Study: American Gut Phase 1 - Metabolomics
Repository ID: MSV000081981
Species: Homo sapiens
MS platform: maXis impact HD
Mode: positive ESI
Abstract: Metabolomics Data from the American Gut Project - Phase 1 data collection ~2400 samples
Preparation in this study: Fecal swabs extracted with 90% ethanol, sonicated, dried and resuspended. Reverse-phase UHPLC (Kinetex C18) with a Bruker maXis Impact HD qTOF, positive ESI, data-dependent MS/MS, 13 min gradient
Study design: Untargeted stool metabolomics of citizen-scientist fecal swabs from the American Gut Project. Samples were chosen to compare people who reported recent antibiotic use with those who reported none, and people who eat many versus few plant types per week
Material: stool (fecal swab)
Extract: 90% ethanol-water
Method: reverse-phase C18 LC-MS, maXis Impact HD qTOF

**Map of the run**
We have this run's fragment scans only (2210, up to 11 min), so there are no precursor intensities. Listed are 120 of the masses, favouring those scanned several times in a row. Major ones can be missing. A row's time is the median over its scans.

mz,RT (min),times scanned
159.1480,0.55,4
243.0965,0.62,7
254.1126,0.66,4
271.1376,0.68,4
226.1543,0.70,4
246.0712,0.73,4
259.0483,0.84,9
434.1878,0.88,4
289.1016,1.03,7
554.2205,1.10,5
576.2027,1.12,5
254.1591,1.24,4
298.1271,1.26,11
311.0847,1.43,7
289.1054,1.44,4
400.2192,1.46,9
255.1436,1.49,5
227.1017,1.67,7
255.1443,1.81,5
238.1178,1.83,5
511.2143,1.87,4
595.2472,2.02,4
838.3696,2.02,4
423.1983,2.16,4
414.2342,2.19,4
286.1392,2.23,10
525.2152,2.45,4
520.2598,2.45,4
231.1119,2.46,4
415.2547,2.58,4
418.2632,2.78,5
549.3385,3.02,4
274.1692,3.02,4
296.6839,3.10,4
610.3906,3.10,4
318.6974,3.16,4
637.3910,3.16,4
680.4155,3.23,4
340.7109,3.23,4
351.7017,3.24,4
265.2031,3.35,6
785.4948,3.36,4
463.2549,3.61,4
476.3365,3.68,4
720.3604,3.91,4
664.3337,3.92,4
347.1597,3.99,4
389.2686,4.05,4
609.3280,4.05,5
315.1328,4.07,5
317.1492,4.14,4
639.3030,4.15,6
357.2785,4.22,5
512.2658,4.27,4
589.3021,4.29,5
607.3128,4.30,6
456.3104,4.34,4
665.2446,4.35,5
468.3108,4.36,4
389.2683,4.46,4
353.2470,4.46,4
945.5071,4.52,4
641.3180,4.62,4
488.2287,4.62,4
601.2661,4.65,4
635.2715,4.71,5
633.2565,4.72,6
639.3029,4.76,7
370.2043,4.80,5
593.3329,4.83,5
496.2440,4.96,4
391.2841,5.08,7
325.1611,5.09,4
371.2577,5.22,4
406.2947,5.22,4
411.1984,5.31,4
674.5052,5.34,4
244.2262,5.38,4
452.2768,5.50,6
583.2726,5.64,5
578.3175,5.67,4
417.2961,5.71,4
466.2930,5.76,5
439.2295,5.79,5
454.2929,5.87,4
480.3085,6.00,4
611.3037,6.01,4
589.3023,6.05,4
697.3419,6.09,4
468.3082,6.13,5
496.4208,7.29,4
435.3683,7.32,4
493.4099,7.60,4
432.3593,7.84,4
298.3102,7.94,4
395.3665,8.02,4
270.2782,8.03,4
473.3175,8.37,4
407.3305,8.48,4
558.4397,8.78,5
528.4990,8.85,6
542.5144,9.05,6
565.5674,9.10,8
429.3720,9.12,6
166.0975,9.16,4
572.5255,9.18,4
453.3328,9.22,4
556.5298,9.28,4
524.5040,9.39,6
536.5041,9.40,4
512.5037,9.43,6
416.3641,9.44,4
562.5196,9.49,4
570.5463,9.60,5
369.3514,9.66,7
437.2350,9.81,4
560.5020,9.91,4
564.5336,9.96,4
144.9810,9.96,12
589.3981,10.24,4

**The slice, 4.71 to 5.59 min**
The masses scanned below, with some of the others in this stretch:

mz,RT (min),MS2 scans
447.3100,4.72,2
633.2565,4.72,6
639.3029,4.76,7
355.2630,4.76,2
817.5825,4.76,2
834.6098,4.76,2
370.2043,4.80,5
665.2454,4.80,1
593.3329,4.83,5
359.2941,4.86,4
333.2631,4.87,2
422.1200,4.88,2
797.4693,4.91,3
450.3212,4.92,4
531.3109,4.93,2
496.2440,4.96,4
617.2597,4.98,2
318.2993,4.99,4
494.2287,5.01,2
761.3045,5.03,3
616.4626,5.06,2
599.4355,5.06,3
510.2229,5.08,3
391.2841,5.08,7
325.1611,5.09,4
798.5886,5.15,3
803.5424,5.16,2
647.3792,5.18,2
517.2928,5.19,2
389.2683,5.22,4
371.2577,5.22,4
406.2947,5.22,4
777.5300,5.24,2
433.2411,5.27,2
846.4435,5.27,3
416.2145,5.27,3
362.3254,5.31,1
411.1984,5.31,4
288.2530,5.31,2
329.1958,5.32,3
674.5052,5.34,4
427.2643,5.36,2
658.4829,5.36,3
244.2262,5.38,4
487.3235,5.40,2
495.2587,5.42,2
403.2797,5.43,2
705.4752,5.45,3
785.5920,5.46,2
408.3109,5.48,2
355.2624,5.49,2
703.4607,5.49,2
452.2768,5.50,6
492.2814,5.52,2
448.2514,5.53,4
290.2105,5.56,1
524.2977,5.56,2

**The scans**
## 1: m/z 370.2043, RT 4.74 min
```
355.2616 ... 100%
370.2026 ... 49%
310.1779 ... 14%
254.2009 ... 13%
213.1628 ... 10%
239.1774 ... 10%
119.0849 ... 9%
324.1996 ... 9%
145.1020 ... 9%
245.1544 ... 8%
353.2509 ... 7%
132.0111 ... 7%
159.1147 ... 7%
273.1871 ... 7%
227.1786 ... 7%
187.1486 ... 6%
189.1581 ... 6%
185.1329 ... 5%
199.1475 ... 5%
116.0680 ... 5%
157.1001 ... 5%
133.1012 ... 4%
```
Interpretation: Best ion formula, uncertain: C19H32NO4S+. This scan alone may not settle the call. Some main peaks are unassigned, so the spectrum may be mixed.

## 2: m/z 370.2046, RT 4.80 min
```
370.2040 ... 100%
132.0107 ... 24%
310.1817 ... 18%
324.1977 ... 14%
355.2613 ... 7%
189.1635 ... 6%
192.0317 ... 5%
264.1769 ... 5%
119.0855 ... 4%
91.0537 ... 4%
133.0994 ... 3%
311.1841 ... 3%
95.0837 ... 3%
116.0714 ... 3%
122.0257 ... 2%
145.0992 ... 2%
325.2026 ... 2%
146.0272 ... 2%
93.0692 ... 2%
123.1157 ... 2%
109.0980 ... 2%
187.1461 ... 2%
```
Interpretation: Best ion formula, uncertain: C19H32NO4S+. (p = 0.61).
Annotated peaks: 91.0537 C7H7+; 93.0692 C7H9+; 95.0837 C7H11+; 119.0855 C9H11+; 122.0257 C3H8NO2S+; 123.1157 C9H15+; 132.0107 C4H6NO2S+; 133.0994 C10H13+; 145.0992 C11H13+; 146.0272 C5H8NO2S+; 187.1461 C14H19+; 189.1635 C14H21+; 192.0317 C6H10NO4S+; 264.1769 C16H26NS+; 310.1817 C17H28NO2S+ (loss of C2H4O2); 324.1977 C18H30NO2S+ (loss of CH2O2); 370.2040 precursor

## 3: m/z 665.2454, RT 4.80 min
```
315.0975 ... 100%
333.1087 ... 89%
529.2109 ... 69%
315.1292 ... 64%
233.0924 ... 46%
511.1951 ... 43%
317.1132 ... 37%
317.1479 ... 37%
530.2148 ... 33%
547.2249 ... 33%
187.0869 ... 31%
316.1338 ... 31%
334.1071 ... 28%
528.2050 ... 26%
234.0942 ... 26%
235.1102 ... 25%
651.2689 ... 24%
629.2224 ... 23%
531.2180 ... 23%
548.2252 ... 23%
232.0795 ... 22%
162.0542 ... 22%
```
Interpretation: Neutral losses: 2 H2O to 629.2224.

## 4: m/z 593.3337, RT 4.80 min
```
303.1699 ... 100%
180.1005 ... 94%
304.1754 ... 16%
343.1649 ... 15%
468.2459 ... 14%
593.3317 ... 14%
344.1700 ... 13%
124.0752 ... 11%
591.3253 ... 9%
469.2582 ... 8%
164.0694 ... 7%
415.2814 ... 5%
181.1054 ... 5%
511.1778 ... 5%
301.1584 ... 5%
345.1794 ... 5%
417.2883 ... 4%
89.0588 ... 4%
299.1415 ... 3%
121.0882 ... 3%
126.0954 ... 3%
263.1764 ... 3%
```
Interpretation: Tentatively Urobilinogen, CCC1=C(C)C(Cc2[nH]c(Cc3[nH]c(CC4NC(=O)C(C)=C4CC)c(C)c3CCC(=O)O)c(CCC(=O)O)c2C)NC1=O (C33H44N4O6, [M+H]+). (p = 0.67). Class: Tetrapyrroles and derivatives.
Ranked candidates for C33H44N4O6 [M+H]+: 0.67 Urobilinogen, CCC1=C(C)C(Cc2[nH]c(Cc3[nH]c(CC4NC(=O)C(C)=C4CC)c(C)c3CCC(=O)O)c(CCC(=O)O)c2C)NC1=O; 0.06 CCC1=C(C)C(Cc2[nH]c(Cc3[nH]c(CC4NC(=O)C(CC)=C4C)c(C)c3CCC(=O)O)c(CCC(=O)O)c2C)NC1=O; 0.27 something else
Annotated peaks: 124.0752 C7H10NO+; 164.0694 C9H10NO2+; 180.1005 C10H14NO2+; 301.1584 C22H21O+; 344.1700 C19H24N2O4+•; 345.1794 C19H25N2O4+; 468.2459 C26H34N3O5+; 593.3317 precursor

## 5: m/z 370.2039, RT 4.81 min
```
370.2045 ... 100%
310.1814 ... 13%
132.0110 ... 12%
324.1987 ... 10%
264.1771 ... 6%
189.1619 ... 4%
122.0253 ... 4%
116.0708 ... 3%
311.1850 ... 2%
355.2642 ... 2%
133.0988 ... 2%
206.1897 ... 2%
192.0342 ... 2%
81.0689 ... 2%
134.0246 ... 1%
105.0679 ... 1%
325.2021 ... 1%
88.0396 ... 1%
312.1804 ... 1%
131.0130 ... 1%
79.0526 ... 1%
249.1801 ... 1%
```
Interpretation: Best ion formula, uncertain: C19H32NO4S+. (p = 0.62).
Annotated peaks: 79.0526 C6H7+; 81.0689 C6H9+; 88.0396 C3H6NO2+; 105.0679 C8H9+; 116.0708 C5H10NO2+; 122.0253 C3H8NO2S+; 132.0110 C4H6NO2S+; 189.1619 C14H21+; 206.1897 C14H24N+; 264.1771 C16H26NS+; 310.1814 C17H28NO2S+ (loss of C2H4O2); 324.1987 C18H30NO2S+ (loss of CH2O2); 370.2045 precursor

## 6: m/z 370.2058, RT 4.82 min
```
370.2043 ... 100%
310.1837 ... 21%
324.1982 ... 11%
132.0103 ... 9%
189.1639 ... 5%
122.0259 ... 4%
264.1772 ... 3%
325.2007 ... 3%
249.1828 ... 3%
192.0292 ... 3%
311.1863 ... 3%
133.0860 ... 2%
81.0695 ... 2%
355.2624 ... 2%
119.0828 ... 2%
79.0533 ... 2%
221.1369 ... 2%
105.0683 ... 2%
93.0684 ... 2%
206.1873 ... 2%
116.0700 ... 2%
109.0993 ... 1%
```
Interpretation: Best ion formula, uncertain: C19H32NO4S+. (p = 0.62).
Annotated peaks: 79.0533 C6H7+; 81.0695 C6H9+; 93.0684 C7H9+; 105.0683 C8H9+; 109.0993 C8H13+; 116.0700 C5H10NO2+; 122.0259 C3H8NO2S+; 132.0103 C4H6NO2S+; 189.1639 C14H21+; 206.1873 C14H24N+; 249.1828 C16H25O2+; 264.1772 C16H26NS+; 310.1837 C17H28NO2S+ (loss of C2H4O2); 324.1982 C18H30NO2S+ (loss of CH2O2); 370.2043 precursor

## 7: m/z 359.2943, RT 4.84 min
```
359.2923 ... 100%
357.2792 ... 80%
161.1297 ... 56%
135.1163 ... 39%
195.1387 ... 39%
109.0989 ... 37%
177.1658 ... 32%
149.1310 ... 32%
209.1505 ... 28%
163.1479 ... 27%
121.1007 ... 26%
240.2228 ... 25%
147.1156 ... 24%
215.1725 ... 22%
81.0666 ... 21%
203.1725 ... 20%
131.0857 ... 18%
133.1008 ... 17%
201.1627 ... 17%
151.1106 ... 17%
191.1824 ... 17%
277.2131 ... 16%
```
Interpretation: Ion formula C24H39O2+; adduct and structure open.

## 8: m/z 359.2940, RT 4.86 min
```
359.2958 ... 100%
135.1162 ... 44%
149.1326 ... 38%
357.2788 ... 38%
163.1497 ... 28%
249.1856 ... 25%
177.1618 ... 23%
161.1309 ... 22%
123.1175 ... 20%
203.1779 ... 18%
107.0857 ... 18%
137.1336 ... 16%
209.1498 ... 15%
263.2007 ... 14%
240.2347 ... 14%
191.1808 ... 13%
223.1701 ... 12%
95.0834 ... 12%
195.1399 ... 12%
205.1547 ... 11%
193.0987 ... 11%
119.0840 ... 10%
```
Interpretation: Candidate ion formulas, none certain: C24H39O2+, score 0.62. Assuming C24H39O2+: assigned product ions: 263.2007 C17H27O2+, 203.1779 C15H23+, 177.1618 C13H21+, 161.1309 C12H17+, 149.1326 C11H17+, 135.1162 C10H15+, 119.0840 C9H11+, 107.0857 C8H11+.

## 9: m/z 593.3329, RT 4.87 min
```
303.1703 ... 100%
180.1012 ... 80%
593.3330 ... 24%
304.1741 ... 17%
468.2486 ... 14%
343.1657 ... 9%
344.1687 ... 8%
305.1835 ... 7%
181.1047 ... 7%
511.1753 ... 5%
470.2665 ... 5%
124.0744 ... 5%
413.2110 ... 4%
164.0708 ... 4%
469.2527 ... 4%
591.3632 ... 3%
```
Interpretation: Tentatively Urobilinogen, CCC1=C(C)C(Cc2[nH]c(Cc3[nH]c(CC4NC(=O)C(C)=C4CC)c(C)c3CCC(=O)O)c(CCC(=O)O)c2C)NC1=O (C33H44N4O6, [M+H]+). (p = 0.64). Class: Tetrapyrroles and derivatives.
Ranked candidates for C33H44N4O6 [M+H]+: 0.64 Urobilinogen, CCC1=C(C)C(Cc2[nH]c(Cc3[nH]c(CC4NC(=O)C(C)=C4CC)c(C)c3CCC(=O)O)c(CCC(=O)O)c2C)NC1=O; 0.06 CCC1=C(C)C(Cc2[nH]c(Cc3[nH]c(CC4NC(=O)C(CC)=C4C)c(C)c3CCC(=O)O)c(CCC(=O)O)c2C)NC1=O; 0.30 something else
Annotated peaks: 124.0744 C7H10NO+; 180.1012 C10H14NO2+; 305.1835 C17H25N2O3+; 343.1657 C24H23O2+; 470.2665 C31H36NO3+; 593.3330 precursor

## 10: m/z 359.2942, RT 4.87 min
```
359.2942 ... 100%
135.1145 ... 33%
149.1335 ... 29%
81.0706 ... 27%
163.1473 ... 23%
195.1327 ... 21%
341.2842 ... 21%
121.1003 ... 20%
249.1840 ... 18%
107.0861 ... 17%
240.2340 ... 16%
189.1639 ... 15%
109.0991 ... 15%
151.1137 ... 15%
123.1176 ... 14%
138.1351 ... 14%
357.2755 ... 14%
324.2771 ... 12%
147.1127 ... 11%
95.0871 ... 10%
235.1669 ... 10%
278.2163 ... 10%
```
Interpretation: Ion formula C24H39O2+; adduct and structure open.

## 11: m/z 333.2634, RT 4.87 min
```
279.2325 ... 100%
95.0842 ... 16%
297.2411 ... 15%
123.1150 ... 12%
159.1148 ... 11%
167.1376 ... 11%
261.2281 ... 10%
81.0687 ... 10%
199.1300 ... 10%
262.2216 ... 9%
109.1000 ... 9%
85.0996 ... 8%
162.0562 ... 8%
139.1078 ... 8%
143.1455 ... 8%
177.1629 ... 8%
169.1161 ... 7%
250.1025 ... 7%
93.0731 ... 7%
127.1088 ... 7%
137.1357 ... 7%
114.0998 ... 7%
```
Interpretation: Likely formula C18H36O5 ([M+H]+, ion C18H37O5+).

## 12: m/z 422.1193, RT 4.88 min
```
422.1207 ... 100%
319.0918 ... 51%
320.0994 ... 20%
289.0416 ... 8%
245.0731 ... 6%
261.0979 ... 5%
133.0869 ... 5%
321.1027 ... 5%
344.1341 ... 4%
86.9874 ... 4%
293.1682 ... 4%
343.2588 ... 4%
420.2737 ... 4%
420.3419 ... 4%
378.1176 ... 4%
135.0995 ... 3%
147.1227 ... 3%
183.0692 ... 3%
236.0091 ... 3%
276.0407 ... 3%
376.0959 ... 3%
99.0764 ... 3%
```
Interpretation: By mass alone: 147.1227 C5H15N4O+, 135.0995 C6H15O3+.

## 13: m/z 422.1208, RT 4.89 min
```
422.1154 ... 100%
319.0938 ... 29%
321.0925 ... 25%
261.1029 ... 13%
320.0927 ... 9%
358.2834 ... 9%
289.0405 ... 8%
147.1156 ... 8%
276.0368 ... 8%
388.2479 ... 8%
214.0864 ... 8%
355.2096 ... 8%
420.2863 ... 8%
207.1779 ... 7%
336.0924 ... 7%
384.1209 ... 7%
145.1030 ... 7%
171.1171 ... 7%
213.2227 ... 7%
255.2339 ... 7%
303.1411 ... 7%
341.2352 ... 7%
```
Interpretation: By mass alone: 147.1156 C11H15+.

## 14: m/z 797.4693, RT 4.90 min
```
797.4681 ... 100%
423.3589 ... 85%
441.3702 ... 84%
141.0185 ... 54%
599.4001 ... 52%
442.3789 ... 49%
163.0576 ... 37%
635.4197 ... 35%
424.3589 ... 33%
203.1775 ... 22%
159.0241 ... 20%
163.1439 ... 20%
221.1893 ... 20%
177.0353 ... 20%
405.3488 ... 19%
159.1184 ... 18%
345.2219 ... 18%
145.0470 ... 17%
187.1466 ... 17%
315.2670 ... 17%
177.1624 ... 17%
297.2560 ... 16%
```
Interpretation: Likely formula C42H68O14 ([M+H]+, ion C42H69O14+). (p = 0.82).
Ranked candidates for C42H68O14 [M+H]+: 0.44 Soyasaponin III, CC1(C)CC(O)C2(C)CCC3(C)C(=CCC4C5(C)CCC(OC6OC(C(=O)O)C(O)C(O)C6OC6OC(CO)C(O)C(O)C6O)C(C)(CO)C5CCC43C)C2C1; 0.23 CC1(C)CC2C3=CCC4C5(C)CCC(OC6OC(C(=O)O)C(O)C(O)C6OC6OC(CO)C(O)C(O)C6O)C(C)(CO)C5CCC4(C)C3(C)CCC2(C)CC1O; 0.33 something else
Annotated peaks: 141.0185 C6H5O4+; 177.1624 C13H21+; 187.1466 C14H19+; 203.1775 C15H23+; 221.1893 C15H25O+; 297.2560 C22H33+; 315.2670 C22H35O+; 405.3488 C30H45+; 423.3589 C30H47O+; 441.3702 C30H49O2+; 442.3789 C30H50O2+•; 599.4001 C29H59O12+; 797.4681 precursor

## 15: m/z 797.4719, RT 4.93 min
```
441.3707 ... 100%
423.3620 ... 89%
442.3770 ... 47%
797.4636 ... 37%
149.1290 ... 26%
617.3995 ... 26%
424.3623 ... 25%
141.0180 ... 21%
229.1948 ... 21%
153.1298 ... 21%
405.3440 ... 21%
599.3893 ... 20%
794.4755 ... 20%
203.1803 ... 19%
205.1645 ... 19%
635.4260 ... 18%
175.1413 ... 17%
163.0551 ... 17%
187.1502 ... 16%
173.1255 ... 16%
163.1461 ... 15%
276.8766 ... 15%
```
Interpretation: Best ion formula, uncertain: C42H69O14+. (p = 0.59).
Annotated peaks: 141.0180 C6H5O4+; 163.1461 C12H19+; 229.1948 C17H25+; 423.3620 C30H47O+; 441.3707 C30H49O2+; 599.3893 C36H55O7+; 617.3995 C36H57O8+; 635.4260 C40H59O6+; 797.4636 precursor

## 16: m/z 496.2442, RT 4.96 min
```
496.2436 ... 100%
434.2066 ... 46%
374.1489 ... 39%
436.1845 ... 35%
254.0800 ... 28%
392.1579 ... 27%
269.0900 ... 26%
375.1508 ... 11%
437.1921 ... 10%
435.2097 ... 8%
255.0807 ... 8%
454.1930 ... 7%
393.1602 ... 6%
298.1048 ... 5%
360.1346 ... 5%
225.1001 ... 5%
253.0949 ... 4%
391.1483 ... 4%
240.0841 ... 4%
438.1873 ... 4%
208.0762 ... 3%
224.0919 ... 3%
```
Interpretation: Likely formula C27H33N3O6 ([M+H]+, ion C27H34N3O6+). (p = 0.81).
Annotated peaks: 224.0919 C11H14NO4+; 225.1001 C14H13N2O+; 240.0841 C11H14NO5+; 253.0949 C15H13N2O2+; 254.0800 C15H12NO3+; 269.0900 C15H13N2O3+; 298.1048 C17H16NO4+; 360.1346 C23H20O4+•; 374.1489 C24H22O4+•; 391.1483 C24H23O5+; 392.1579 C22H22N3O4+; 434.2066 C25H28N3O4+ (loss of C2H6O2); 436.1845 C24H26N3O5+ (loss of C3H8O); 437.1921 C26H29O6+ (loss of CH5N3); 454.1930 C24H28N3O6+ (loss of C3H6); 496.2436 precursor

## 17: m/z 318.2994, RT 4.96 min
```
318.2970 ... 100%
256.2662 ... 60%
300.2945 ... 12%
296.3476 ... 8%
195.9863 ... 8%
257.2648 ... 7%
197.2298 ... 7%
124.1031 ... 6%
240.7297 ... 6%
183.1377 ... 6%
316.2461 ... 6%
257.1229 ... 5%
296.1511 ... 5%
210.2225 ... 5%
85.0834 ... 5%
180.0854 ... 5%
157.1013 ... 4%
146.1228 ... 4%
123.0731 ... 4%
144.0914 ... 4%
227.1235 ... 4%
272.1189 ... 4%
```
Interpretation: Best ion formula, uncertain: C18H40NO3+.

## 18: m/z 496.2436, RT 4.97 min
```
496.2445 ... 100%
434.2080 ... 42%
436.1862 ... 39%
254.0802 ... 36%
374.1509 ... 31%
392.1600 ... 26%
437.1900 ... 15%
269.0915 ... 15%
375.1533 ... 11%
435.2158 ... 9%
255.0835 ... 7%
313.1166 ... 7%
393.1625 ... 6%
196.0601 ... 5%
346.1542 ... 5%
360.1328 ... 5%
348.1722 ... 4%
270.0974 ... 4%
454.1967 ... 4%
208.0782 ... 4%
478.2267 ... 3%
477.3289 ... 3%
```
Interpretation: Likely formula C27H33N3O6 ([M+H]+, ion C27H34N3O6+). (p = 0.82).
Annotated peaks: 196.0601 C9H10NO4+; 254.0802 C15H12NO3+; 269.0915 C15H13N2O3+; 313.1166 C17H17N2O4+; 348.1722 C26H22N+; 360.1328 C23H20O4+•; 374.1509 C24H22O4+•; 392.1600 C22H22N3O4+; 436.1862 C24H26N3O5+ (loss of C3H8O); 454.1967 C24H28N3O6+ (loss of C3H6); 478.2267 C27H32N3O5+ (loss of H2O); 496.2445 precursor

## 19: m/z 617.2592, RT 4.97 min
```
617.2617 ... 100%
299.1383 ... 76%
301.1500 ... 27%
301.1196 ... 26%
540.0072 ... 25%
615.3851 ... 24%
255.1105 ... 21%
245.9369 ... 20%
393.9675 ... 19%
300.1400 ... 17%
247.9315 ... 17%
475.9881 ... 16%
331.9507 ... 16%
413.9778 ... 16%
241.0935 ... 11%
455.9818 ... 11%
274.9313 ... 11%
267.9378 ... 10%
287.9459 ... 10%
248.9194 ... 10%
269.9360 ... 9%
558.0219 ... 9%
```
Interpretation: Likely formula C33H36N4O8 ([M+H]+, ion C33H37N4O8+).

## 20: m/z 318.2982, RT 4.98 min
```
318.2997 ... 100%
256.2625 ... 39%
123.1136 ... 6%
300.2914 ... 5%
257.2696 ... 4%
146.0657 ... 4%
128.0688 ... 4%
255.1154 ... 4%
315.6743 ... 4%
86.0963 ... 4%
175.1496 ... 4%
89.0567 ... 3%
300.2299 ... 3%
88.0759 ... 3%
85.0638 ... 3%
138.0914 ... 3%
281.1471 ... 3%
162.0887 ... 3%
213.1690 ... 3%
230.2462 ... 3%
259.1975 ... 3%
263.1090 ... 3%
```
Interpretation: Best ion formula, uncertain: C18H40NO3+. (p = 0.68).
Annotated peaks: 85.0638 C5H9O+; 86.0963 C5H12N+; 88.0759 C4H10NO+; 230.2462 C14H32NO+ (loss of C4H8O2); 256.2625 C16H34NO+ (loss of C2H6O2); 318.2997 precursor

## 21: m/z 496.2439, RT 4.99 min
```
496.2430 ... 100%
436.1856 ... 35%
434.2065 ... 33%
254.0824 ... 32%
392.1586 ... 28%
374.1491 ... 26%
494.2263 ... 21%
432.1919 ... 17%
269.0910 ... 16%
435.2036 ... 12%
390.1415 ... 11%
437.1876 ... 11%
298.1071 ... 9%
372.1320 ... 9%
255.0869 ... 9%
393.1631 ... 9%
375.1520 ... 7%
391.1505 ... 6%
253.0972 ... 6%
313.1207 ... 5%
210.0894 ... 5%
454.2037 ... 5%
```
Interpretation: Likely formula C27H33N3O6 ([M+H]+, ion C27H34N3O6+). (p = 0.79).
Annotated peaks: 210.0894 C14H12NO+; 253.0972 C15H13N2O2+; 254.0824 C18H10N2+•; 269.0910 C15H13N2O3+; 298.1071 C17H16NO4+; 374.1491 C24H22O4+•; 390.1415 C24H22O5+•; 391.1505 C24H23O5+; 392.1586 C22H22N3O4+; 432.1919 C25H26N3O4+; 434.2065 C25H28N3O4+ (loss of C2H6O2); 435.2036 C26H29NO5+•; 436.1856 C24H26N3O5+ (loss of C3H8O); 454.2037 C25H30N2O6+•; 496.2430 precursor

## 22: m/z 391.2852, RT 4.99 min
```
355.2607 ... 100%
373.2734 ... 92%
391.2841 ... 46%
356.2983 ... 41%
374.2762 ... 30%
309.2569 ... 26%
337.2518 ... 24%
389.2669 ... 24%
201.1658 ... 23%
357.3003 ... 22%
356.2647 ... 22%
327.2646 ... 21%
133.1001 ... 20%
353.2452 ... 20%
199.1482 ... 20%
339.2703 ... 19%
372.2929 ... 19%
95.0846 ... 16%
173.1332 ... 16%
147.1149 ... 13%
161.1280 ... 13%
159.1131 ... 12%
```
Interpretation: Likely 12-Ketolithocholic acid, CC(CCC(=O)O)C1CCC2C3CCC4CC(O)CCC4(C)C3CC(=O)C12C or a close isomer (C24H38O4, [M+H]+). (p = 0.81). Class: Steroids and steroid derivatives.
Ranked candidates for C24H38O4 [M+H]+: 0.23 12-Ketolithocholic acid, CC(CCC(=O)O)C1CCC2C3CCC4CC(O)CCC4(C)C3CC(=O)C12C; 0.13 7alpha-hydroxy-3-oxo-5beta-cholan-24-oate, CC(CCC(=O)O)C1CCC2C3C(O)CC4CC(=O)CCC4(C)C3CCC12C; 0.07 3beta-Hydroxy-11-oxo-5beta-cholan-24-oic Acid, CC(CCC(=O)O)C1CCC2C3CCC4CC(O)CCC4(C)C3C(=O)CC12C; 0.05 CC(CCC(=O)O)C1CCC2C3CC(=O)C4CC(O)CCC4(C)C3CCC12C; 0.05 7beta-Hydroxy-12-oxo-5beta-cholan-24-oic Acid, CC(CCC(=O)O)C1CCC2C3C(O)CC4CCCCC4(C)C3CC(=O)C12C; 0.47 something else
Annotated peaks: 95.0846 C7H11+; 133.1001 C10H13+; 147.1149 C11H15+; 199.1482 C15H19+; 309.2569 C23H33+; 327.2646 C23H35O+ (loss of CH2O2 + H2O); 337.2518 C24H33O+ (loss of 3 H2O); 355.2607 C24H35O2+ (loss of 2 H2O); 373.2734 C24H37O3+ (loss of H2O); 391.2841 precursor

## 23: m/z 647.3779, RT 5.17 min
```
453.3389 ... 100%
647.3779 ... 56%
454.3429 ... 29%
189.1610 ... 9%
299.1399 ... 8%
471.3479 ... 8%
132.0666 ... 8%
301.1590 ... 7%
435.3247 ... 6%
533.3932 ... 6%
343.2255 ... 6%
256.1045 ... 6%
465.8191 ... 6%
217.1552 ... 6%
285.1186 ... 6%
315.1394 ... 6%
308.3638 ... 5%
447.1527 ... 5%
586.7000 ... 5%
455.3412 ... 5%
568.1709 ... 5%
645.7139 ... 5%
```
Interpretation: Ion formula C36H55O10+; adduct and structure open.

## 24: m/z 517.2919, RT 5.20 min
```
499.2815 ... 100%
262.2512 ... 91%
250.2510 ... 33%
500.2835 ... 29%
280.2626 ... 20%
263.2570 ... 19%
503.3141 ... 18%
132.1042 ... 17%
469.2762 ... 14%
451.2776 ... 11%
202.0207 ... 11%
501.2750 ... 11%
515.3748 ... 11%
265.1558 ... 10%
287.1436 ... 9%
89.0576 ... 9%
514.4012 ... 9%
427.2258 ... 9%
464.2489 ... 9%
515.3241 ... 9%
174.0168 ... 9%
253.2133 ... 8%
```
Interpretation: Neutral losses: H2O to 499.2815.

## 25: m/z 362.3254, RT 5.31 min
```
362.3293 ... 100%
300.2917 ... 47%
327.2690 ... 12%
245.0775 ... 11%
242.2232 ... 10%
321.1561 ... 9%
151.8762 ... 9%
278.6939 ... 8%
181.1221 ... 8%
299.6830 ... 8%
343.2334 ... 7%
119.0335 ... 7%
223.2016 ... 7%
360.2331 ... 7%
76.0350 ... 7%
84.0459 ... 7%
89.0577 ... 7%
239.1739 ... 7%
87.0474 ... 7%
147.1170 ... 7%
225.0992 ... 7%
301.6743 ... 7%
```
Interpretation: By mass alone: 147.1170 C11H15+.

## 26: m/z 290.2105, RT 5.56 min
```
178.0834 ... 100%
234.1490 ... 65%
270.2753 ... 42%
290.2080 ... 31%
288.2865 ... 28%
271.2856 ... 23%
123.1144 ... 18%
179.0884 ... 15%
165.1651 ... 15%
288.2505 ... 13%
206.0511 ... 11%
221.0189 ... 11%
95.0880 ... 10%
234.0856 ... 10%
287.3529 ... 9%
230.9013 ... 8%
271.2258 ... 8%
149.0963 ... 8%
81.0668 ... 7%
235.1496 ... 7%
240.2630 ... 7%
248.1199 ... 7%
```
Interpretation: Best ion formula, uncertain: C18H28NO2+. Some main peaks are unassigned, so the spectrum may be mixed.

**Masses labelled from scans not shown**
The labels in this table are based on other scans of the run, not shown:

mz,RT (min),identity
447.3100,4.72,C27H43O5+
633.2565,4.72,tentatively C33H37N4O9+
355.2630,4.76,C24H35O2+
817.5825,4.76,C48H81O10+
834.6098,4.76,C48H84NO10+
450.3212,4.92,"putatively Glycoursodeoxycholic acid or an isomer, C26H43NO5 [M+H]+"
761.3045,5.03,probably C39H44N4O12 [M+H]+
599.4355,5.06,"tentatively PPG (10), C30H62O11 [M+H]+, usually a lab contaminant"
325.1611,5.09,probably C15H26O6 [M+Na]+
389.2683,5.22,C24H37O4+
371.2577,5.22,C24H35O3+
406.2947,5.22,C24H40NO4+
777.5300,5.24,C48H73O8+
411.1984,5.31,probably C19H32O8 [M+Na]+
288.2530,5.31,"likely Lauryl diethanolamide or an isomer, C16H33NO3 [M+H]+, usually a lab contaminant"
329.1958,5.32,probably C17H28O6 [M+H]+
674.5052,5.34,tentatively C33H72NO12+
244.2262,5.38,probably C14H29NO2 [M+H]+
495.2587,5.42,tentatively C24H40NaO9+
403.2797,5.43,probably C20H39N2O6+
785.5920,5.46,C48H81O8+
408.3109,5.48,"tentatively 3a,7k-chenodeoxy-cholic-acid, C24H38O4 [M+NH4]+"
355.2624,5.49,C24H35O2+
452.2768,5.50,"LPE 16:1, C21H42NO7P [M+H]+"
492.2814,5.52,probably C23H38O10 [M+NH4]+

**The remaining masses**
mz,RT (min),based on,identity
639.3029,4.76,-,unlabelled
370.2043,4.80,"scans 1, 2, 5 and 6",tentatively C19H32NO4S+ (the spectrum may be mixed)
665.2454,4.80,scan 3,unlabelled
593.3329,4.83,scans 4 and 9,"tentatively Urobilinogen, C33H44N4O6 [M+H]+"
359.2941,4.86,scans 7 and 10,probably C24H39O2+
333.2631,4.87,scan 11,probably C18H36O5 [M+H]+
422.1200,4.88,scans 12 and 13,unlabelled
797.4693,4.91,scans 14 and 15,probably C42H68O14 [M+H]+
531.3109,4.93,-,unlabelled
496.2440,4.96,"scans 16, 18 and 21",probably C27H33N3O6 [M+H]+
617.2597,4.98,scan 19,probably C33H36N4O8 [M+H]+
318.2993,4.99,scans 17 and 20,tentatively C18H40NO3+
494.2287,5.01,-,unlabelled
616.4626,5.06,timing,"probably [M+NH4]+ of the molecule that gives 599.4355 (tentatively PPG (10)), usually a lab contaminant"
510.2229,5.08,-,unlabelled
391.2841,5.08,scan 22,"likely 12-Ketolithocholic acid or an isomer, C24H38O4 [M+H]+"
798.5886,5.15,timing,probably [2M+NH4]+ of the molecule that gives 391.2841 (likely 12-Ketolithocholic acid or an isomer)
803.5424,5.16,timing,probably [2M+Na]+ of the molecule that gives 391.2841 (likely 12-Ketolithocholic acid or an isomer)
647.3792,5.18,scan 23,probably C36H55O10+
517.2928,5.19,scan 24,unlabelled
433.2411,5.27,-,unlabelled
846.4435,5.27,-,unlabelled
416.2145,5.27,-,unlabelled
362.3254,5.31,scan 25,unlabelled
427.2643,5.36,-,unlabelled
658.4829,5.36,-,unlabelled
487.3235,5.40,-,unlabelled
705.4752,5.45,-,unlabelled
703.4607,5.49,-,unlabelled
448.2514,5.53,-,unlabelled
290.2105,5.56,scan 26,tentatively C18H28NO2+ (the spectrum may be mixed)
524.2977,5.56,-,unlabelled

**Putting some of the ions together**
- At 5.06 min, 2 masses probably come from one molecule, tentatively PPG (10) (C30H62O11), usually a lab contaminant: 599.4355 [M+H]+ and 616.4626 [M+NH4]+.
- At 5.08 min, 3 masses probably come from one molecule, likely 12-Ketolithocholic acid or an isomer (C24H38O4): 391.2841 [M+H]+, 803.5424 [2M+Na]+ and 798.5886 [2M+NH4]+.